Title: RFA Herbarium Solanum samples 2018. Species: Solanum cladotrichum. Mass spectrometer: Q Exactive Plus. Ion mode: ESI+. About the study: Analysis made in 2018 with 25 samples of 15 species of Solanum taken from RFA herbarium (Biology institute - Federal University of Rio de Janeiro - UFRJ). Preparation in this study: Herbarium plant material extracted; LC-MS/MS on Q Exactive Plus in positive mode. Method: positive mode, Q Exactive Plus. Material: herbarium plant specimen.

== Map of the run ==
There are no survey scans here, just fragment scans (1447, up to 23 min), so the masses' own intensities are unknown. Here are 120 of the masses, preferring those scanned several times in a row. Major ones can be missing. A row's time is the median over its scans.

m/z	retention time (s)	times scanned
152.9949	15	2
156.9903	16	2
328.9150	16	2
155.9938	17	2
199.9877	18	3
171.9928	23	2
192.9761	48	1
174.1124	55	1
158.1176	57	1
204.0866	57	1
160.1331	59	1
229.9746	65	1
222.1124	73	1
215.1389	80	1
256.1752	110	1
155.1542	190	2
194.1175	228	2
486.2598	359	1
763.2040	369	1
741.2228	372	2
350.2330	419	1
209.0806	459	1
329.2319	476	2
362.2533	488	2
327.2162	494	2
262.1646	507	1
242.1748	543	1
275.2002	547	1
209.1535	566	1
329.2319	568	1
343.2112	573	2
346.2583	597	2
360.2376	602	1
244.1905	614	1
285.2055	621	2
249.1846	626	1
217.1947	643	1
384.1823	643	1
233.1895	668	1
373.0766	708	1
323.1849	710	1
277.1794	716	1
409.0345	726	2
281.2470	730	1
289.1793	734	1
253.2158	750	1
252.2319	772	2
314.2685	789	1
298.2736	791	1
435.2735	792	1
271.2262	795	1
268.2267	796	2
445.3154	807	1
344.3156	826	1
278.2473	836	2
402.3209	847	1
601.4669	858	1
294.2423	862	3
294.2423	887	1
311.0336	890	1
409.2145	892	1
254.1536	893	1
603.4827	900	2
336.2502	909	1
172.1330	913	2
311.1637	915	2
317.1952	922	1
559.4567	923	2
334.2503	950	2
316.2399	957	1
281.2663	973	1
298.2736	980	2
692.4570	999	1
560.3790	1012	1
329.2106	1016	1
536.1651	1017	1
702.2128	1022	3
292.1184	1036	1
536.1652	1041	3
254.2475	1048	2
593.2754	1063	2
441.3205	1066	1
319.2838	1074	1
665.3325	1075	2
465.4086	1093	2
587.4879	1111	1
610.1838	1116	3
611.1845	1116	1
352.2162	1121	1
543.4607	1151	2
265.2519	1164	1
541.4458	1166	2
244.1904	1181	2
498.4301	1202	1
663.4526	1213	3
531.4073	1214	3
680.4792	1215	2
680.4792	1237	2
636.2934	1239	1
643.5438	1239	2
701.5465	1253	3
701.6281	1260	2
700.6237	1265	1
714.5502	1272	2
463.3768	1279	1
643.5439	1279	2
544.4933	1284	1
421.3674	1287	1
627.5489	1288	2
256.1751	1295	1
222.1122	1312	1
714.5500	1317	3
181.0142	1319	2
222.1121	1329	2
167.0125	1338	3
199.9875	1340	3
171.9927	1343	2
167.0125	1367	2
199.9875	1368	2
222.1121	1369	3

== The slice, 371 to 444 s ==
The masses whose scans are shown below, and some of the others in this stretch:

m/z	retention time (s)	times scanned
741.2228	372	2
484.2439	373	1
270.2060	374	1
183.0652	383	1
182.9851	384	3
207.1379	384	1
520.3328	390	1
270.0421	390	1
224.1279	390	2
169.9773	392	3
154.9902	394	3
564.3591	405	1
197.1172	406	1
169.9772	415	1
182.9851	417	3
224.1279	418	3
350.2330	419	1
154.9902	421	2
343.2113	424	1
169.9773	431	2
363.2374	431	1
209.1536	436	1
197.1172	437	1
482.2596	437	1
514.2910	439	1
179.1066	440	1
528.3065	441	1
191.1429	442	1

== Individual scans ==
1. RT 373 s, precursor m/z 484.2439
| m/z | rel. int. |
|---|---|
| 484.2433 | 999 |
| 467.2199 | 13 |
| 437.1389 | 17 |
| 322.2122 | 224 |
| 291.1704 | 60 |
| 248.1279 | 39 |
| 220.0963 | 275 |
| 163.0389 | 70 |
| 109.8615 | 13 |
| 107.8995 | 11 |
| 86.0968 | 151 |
Ion C26H34N3O6+, likely [M+H]+ of C26H33N3O6; structure open. Estimated probability 0.98.
Ranked candidates for C26H33N3O6 [M+H]+: O=C(C=Cc1ccc(O)c(O)c1)NCCCCCNCCCNC(=O)C=Cc1ccc(O)c(O)c1 (in silico) 0.18; Caffeoyl,feruloyl-spermidine, COc1cc(C=CC(=O)NCCCCNCCCNC(=O)C=Cc2ccc(O)c(O)c2)ccc1O 0.12; none of these 0.70
Assigned peaks: 86.0968 = C5H12N+; 163.0389 = C9H7O3+; 220.0963 = C12H14NO3+; 248.1279 = C14H18NO3+; 291.1704 = C16H23N2O3+; 322.2122 = C17H28N3O3+; 484.2433 = C26H34N3O6+ precursor

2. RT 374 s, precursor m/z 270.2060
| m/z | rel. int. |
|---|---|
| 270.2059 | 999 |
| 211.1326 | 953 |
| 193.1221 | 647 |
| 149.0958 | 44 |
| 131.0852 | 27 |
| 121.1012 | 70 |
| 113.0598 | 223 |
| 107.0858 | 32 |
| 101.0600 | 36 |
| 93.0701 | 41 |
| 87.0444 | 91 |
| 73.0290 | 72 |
Ion C15H28NO3+, likely [M]+ of C15H28NO3; structure open. Estimated probability 0.85.
Assigned peaks: 73.0290 = C3H5O2+; 87.0444 = C4H7O2+; 93.0701 = C7H9+; 113.0598 = C6H9O2+; 121.1012 = C9H13+; 193.1221 = C12H17O2+; 211.1326 = C12H19O3+ (loss of C3H9N); 270.2059 = C15H28NO3+ precursor

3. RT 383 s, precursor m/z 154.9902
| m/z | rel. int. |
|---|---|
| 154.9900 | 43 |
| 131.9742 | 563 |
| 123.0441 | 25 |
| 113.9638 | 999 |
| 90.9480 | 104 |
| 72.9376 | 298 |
Reads as inorganic or metal-containing ion. Estimated probability 0.80.

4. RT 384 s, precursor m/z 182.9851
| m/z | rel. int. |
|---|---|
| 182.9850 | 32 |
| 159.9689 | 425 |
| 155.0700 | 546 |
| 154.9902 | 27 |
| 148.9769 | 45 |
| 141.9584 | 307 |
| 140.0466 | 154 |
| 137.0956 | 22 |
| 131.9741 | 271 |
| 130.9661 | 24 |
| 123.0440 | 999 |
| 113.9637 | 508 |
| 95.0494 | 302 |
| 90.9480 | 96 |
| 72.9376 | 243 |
Probably not a sample metabolite as such: iron adduct ion, FeC5H7N2O2+. Estimated probability 0.88.

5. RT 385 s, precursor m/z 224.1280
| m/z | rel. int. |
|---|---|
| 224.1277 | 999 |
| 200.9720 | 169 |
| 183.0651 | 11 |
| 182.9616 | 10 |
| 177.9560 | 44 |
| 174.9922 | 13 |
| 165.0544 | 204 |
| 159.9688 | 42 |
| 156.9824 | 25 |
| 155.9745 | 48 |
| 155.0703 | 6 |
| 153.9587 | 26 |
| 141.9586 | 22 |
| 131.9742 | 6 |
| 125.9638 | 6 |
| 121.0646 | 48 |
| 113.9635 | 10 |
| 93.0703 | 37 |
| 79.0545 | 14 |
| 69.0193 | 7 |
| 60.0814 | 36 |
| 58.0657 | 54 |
Tentative composition C12H18NO3+. Estimated probability 0.66.
Assigned peaks: 58.0657 = C3H8N+; 60.0814 = C3H10N+; 79.0545 = C6H7+; 93.0703 = C7H9+; 121.0646 = C8H9O+; 165.0544 = C9H9O3+ (loss of C3H9N); 224.1277 = C12H18NO3+ precursor

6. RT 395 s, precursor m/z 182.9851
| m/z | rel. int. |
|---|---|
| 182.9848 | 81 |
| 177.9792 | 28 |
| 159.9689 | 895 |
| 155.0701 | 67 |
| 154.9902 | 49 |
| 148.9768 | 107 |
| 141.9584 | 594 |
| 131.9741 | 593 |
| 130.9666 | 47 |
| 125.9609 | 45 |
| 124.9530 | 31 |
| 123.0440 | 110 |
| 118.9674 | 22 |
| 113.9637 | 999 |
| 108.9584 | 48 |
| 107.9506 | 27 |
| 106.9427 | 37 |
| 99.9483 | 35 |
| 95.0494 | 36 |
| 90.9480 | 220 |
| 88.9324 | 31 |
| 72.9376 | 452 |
Reads as inorganic or metal-containing ion. Estimated probability 0.80.

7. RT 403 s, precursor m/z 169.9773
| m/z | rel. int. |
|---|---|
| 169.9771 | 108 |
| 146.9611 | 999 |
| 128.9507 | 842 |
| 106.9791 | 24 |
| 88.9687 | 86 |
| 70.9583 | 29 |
Reads as inorganic or metal-containing ion. Estimated probability 0.80.

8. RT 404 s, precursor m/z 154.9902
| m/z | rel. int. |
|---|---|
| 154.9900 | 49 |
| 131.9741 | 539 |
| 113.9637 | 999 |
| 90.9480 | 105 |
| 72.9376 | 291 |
Reads as inorganic or metal-containing ion. Estimated probability 0.80.

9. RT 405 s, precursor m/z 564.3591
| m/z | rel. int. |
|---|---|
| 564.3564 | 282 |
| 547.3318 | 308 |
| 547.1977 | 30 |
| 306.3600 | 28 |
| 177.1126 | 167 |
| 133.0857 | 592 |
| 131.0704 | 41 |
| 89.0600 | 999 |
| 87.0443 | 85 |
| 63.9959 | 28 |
Level 2: dodecaethylene glycol | C24H50O13 | [M+NH4]+ | OCCOCCOCCOCCOCCOCCOCCOCCOCCOCCOCCOCCO A positional isomer or stereoisomer could give the same spectrum.
Assigned peaks: 87.0443 = C4H7O2+; 89.0600 = C4H9O2+ from *CCOCCO; 131.0704 = C6H11O3+; 133.0857 = C6H13O3+ from *CCOCCOCCO; 177.1126 = C8H17O4+ from *CCOCCOCCOCCO; 547.3318 = C24H51O13+ (loss of NH3); 564.3564 = C24H54NO13+ precursor

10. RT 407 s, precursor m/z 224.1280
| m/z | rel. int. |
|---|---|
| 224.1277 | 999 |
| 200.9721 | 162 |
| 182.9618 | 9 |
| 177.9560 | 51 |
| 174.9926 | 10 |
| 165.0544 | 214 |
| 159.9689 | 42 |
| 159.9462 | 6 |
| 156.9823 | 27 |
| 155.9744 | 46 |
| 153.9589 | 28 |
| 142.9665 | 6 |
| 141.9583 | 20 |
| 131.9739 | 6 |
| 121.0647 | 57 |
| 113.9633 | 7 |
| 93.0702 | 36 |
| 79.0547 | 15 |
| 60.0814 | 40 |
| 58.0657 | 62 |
Tentative composition C12H18NO3+. Estimated probability 0.66.
Assigned peaks: 58.0657 = C3H8N+; 60.0814 = C3H10N+; 79.0547 = C6H7+; 93.0702 = C7H9+; 121.0647 = C8H9O+; 165.0544 = C9H9O3+ (loss of C3H9N); 224.1277 = C12H18NO3+ precursor

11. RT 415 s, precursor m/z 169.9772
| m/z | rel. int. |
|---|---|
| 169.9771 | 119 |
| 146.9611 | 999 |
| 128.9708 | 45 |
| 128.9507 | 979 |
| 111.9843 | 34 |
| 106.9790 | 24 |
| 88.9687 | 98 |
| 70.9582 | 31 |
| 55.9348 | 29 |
Reads as inorganic or metal-containing ion. Estimated probability 0.80.

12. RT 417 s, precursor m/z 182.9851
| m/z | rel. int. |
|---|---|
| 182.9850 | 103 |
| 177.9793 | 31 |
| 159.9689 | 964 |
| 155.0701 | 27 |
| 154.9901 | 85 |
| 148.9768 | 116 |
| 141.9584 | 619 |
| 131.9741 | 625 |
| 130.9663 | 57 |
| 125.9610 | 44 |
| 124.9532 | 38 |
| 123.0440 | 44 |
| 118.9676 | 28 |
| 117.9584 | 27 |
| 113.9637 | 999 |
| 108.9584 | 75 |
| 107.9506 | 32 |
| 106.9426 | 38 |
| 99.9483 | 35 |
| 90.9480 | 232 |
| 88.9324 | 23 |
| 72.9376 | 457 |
Reads as inorganic or metal-containing ion. Estimated probability 0.80.

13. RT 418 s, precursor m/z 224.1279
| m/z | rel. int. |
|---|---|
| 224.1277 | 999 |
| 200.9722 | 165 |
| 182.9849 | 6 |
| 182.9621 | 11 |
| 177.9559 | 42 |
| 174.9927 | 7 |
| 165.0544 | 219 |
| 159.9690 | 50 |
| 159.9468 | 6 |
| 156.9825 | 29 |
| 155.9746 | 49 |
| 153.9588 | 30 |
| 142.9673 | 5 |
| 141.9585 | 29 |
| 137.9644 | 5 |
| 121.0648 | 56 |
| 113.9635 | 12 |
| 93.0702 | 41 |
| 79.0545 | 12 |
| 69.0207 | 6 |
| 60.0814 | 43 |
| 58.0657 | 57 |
Tentative composition C12H18NO3+. Estimated probability 0.66.
Assigned peaks: 58.0657 = C3H8N+; 60.0814 = C3H10N+; 79.0545 = C6H7+; 93.0702 = C7H9+; 121.0648 = C8H9O+; 165.0544 = C9H9O3+ (loss of C3H9N); 224.1277 = C12H18NO3+ precursor

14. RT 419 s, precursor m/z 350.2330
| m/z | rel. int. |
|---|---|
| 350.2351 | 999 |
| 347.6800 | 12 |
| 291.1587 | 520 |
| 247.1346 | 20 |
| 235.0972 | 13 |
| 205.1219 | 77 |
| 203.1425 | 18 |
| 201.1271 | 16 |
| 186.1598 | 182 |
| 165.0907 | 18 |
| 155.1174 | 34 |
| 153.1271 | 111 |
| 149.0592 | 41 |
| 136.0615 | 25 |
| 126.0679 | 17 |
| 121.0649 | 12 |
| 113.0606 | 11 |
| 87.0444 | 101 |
Neutral losses: C3H9N to 291.1587. Low-mass fragments fit 155.1174 C8H15N2O+, 153.1271 C10H17O+, 87.0444 C4H7O2+.

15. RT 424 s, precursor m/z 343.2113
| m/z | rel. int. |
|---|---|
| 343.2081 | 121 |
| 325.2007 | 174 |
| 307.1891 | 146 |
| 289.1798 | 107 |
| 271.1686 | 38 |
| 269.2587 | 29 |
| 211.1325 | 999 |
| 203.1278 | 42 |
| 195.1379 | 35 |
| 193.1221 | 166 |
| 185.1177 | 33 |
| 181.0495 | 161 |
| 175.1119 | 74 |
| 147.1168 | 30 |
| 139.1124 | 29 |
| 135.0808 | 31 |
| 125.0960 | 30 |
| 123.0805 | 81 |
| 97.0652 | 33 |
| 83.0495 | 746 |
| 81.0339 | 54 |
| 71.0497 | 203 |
Ion formula C18H31O6+; adduct and structure open. Estimated probability 1.00.
Assigned peaks: 71.0497 = C4H7O+; 81.0339 = C5H5O+; 83.0495 = C5H7O+; 123.0805 = C8H11O+; 175.1119 = C12H15O+; 181.0495 = C9H9O4+; 193.1221 = C12H17O2+; 203.1278 = C10H19O4+; 211.1325 = C12H19O3+; 289.1798 = C18H25O3+ (loss of 3 H2O); 325.2007 = C18H29O5+ (loss of H2O); 343.2081 = C18H31O6+ precursor

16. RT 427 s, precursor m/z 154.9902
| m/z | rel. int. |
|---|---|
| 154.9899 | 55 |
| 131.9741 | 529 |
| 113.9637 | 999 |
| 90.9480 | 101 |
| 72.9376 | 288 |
Reads as inorganic or metal-containing ion. Estimated probability 0.80.

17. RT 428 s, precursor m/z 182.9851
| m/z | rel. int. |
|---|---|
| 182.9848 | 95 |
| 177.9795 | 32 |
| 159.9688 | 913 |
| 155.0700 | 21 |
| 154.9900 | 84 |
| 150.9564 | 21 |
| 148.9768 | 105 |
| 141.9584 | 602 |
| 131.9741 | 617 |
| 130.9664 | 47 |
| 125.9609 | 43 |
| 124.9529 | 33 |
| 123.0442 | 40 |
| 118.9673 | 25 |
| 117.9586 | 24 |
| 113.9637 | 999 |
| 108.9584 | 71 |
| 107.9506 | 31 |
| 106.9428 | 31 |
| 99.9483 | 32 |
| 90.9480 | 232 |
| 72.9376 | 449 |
Reads as inorganic or metal-containing ion. Estimated probability 0.80.

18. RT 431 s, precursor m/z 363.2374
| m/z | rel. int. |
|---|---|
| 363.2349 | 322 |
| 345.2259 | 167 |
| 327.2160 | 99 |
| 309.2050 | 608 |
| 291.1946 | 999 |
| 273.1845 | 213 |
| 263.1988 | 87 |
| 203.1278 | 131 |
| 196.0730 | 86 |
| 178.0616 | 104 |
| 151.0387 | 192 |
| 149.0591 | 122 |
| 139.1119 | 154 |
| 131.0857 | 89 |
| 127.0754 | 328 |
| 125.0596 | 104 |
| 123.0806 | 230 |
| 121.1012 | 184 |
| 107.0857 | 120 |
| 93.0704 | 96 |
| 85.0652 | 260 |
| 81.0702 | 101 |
Tentative composition C18H35O7+. Estimated probability 0.80.
Assigned peaks: 81.0702 = C6H9+; 85.0652 = C5H9O+; 93.0704 = C7H9+; 107.0857 = C8H11+; 121.1012 = C9H13+; 123.0806 = C8H11O+; 125.0596 = C7H9O2+; 127.0754 = C7H11O2+; 131.0857 = C10H11+; 139.1119 = C9H15O+; 149.0591 = C9H9O2+; 151.0387 = C8H7O3+; 178.0616 = C10H10O3+•; 203.1278 = C10H19O4+; 273.1845 = C18H25O2+; 291.1946 = C18H27O3+; 309.2050 = C18H29O4+ (loss of 3 H2O); 327.2160 = C18H31O5+ (loss of 2 H2O); 345.2259 = C18H33O6+ (loss of H2O); 363.2349 = C18H35O7+ precursor

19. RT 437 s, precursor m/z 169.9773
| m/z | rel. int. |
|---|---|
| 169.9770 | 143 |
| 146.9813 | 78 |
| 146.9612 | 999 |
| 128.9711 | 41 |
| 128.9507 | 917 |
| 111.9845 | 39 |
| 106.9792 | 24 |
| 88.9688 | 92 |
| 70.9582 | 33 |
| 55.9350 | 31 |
Reads as inorganic or metal-containing ion. Estimated probability 0.80.

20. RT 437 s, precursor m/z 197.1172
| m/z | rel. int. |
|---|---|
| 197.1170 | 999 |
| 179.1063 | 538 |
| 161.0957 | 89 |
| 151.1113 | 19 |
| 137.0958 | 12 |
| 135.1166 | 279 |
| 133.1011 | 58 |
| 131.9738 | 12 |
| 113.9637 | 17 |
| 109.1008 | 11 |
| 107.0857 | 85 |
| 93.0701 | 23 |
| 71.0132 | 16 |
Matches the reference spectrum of Loliolide. Formula C11H16O3, ion [M+H]+, structure CC1(C)CC(O)CC2(C)OC(=O)C=C12.
Assigned peaks: 93.0701 = C7H9+; 107.0857 = C8H11+ (loss of C3H6O3); 109.1008 = C8H13+ (loss of C3H4O3); 133.1011 = C10H13+ (loss of CH2O2 + H2O); 135.1166 = C10H15+ (loss of CH2O3); 137.0958 = C9H13O+ (loss of C2H4O2); 151.1113 = C10H15O+ (loss of CH2O2); 161.0957 = C11H13O+ (loss of 2 H2O); 179.1063 = C11H15O2+ (loss of H2O); 197.1170 = C11H17O3+ precursor

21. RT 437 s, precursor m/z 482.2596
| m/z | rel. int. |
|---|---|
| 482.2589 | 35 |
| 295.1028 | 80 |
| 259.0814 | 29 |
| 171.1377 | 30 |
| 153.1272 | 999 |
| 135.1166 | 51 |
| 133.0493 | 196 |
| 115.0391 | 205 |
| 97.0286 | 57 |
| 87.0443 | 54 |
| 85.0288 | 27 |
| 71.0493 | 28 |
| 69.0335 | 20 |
Ion C21H40NO11+, likely [M+NH4]+ of C21H36O11; structure open. Estimated probability 0.96.
Ranked candidates for C21H36O11 [M+NH4]+: C=CC1(C)CCC(C(C)(C)OC2OC(COC3OCC(O)(CO)C3O)C(O)C(O)C2O)O1 0.13; CC1(C)C2CCC(O)(COC3OC(COC4OCC(O)(CO)C4O)C(O)C(O)C3O)C1C2 0.04; CC1(C)OC2(C)CCC1CC2OC1OC(COC2OCC(O)(CO)C2O)C(O)C(O)C1O 0.04; Linalool oxide D 3-[apiosyl-(1->6)-glucoside], C=CC1(C)CCC(OC2OC(COC3OCC(O)(CO)C3O)C(O)C(O)C2O)C(C)(C)O1 0.04; none of these 0.75
Assigned peaks: 87.0443 = C4H7O2+; 97.0286 = C5H5O2+; 115.0391 = C5H7O3+; 133.0493 = C5H9O4+; 135.1166 = C10H15+; 153.1272 = C10H17O+; 295.1028 = C11H19O9+; 482.2589 = C21H40NO11+ precursor

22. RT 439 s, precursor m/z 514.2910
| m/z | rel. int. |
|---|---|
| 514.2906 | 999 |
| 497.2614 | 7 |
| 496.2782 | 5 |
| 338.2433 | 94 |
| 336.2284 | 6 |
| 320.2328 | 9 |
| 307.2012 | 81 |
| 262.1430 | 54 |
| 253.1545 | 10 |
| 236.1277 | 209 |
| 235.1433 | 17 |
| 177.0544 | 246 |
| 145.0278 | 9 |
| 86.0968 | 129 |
Tentative composition C28H40N3O6+. Estimated probability 0.74.
Ranked candidates for C28H36N2O6 [M+NH4]+: COc1cc(C=CC(=O)NCCCCCCCCNC(=O)C=Cc2ccc(O)c(OC)c2)ccc1O 0.29; none of these 0.71
Assigned peaks: 86.0968 = C5H12N+; 177.0544 = C10H9O3+; 235.1433 = C13H19N2O2+; 236.1277 = C13H18NO3+; 262.1430 = C15H20NO3+; 307.2012 = C17H27N2O3+; 338.2433 = C18H32N3O3+; 514.2906 = C28H40N3O6+ precursor

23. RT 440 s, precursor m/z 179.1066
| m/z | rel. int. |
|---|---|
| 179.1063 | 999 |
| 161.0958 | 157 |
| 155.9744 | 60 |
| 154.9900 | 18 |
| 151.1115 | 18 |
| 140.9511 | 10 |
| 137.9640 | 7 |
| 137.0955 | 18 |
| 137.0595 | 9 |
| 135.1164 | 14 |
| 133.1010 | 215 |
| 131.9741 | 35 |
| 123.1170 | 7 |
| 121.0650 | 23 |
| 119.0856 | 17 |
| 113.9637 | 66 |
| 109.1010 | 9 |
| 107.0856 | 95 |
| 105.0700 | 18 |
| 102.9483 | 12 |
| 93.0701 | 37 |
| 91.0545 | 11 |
Appears at about the same time as scan 20, and together they fit one molecule, C11H16O3, as [M+H]+ there and [M+H-H2O]+ here. So this ion is probably C11H15O2+.
Assigned peaks: 91.0545 = C7H7+ (loss of C4H8O2); 93.0701 = C7H9+ (loss of C4H6O2); 105.0700 = C8H9+ (loss of C3H6O2); 107.0856 = C8H11+ (loss of C3H4O2); 119.0856 = C9H11+ (loss of C2H4O2); 121.0650 = C8H9O+ (loss of C3H6O); 133.1010 = C10H13+ (loss of CH2O2); 135.1164 = C10H15+ (loss of CO2); 137.0595 = C8H9O2+ (loss of C3H6); 137.0955 = C9H13O+ (loss of C2H2O); 151.1115 = C10H15O+ (loss of CO); 161.0958 = C11H13O+ (loss of H2O); 179.1063 = C11H15O2+ precursor

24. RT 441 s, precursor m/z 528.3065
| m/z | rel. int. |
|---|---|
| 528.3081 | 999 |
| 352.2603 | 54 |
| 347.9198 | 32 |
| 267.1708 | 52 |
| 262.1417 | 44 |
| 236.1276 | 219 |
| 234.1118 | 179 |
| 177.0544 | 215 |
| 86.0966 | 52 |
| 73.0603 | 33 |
Ranked ion formulas (unconfirmed): C29H42N3O6+, score 0.32. Low-mass fragments fit 86.0966 C5H12N+.

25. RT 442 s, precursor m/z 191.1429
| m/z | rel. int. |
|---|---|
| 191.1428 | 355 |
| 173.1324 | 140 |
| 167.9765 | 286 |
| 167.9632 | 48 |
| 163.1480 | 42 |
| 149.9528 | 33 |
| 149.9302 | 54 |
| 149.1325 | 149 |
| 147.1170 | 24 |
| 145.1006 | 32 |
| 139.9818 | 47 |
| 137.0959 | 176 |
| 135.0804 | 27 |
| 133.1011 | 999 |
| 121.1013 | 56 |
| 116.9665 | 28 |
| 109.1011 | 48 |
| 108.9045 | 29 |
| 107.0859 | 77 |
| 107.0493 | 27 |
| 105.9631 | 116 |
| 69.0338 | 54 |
Ion formula C13H19O+; adduct and structure open. Estimated probability 1.00.
Assigned peaks: 69.0338 = C4H5O+; 107.0859 = C8H11+ (loss of C5H8O); 109.1011 = C8H13+ (loss of C5H6O); 121.1013 = C9H13+ (loss of C4H6O); 133.1011 = C10H13+ (loss of C3H6O); 137.0959 = C9H13O+ (loss of C4H6); 149.1325 = C11H17+ (loss of C2H2O); 163.1480 = C12H19+ (loss of CO); 173.1324 = C13H17+ (loss of H2O); 191.1428 = C13H19O+ precursor

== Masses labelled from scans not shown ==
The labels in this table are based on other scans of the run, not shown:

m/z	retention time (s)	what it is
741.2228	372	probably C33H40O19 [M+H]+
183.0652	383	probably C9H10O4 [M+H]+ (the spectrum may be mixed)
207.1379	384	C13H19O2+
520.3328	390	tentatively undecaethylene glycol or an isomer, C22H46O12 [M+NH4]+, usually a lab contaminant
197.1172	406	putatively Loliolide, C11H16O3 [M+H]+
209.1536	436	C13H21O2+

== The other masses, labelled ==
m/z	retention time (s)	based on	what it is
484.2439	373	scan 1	probably C26H33N3O6 [M+H]+
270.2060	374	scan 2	probably C15H28NO3 [M]+
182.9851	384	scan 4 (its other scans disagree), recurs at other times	probably an iron adduct ion (perhaps background, or a peak's tail)
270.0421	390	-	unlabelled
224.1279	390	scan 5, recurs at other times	tentatively C12H18NO3+ (perhaps background, or a peak's tail)
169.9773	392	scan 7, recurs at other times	probably an inorganic or metal-containing ion (perhaps background, or a peak's tail)
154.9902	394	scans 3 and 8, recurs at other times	probably an inorganic or metal-containing ion (perhaps background, or a peak's tail)
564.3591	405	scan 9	putatively dodecaethylene glycol, C24H50O13 [M+NH4]+, usually a lab contaminant
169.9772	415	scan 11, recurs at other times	probably an inorganic or metal-containing ion (perhaps background, or a peak's tail)
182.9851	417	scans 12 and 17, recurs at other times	probably an inorganic or metal-containing ion (perhaps background, or a peak's tail)
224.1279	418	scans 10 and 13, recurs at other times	tentatively C12H18NO3+ (perhaps background, or a peak's tail)
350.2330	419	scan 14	unlabelled
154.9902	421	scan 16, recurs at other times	probably an inorganic or metal-containing ion (perhaps background, or a peak's tail)
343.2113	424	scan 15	C18H31O6+
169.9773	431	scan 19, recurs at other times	probably an inorganic or metal-containing ion (perhaps background, or a peak's tail)
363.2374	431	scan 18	tentatively C18H35O7+
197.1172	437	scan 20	putatively Loliolide, C11H16O3 [M+H]+
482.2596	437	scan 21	probably C21H36O11 [M+NH4]+
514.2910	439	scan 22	tentatively C28H40N3O6+
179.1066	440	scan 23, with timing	probably [M+H-H2O]+ of the molecule that gives 197.1172 (putatively Loliolide)
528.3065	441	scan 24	unlabelled
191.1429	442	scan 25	C13H19O+

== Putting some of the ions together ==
- At 437 s, 2 masses probably come from one molecule, putatively Loliolide (C11H16O3): 197.1172 [M+H]+ and 179.1066 [M+H-H2O]+.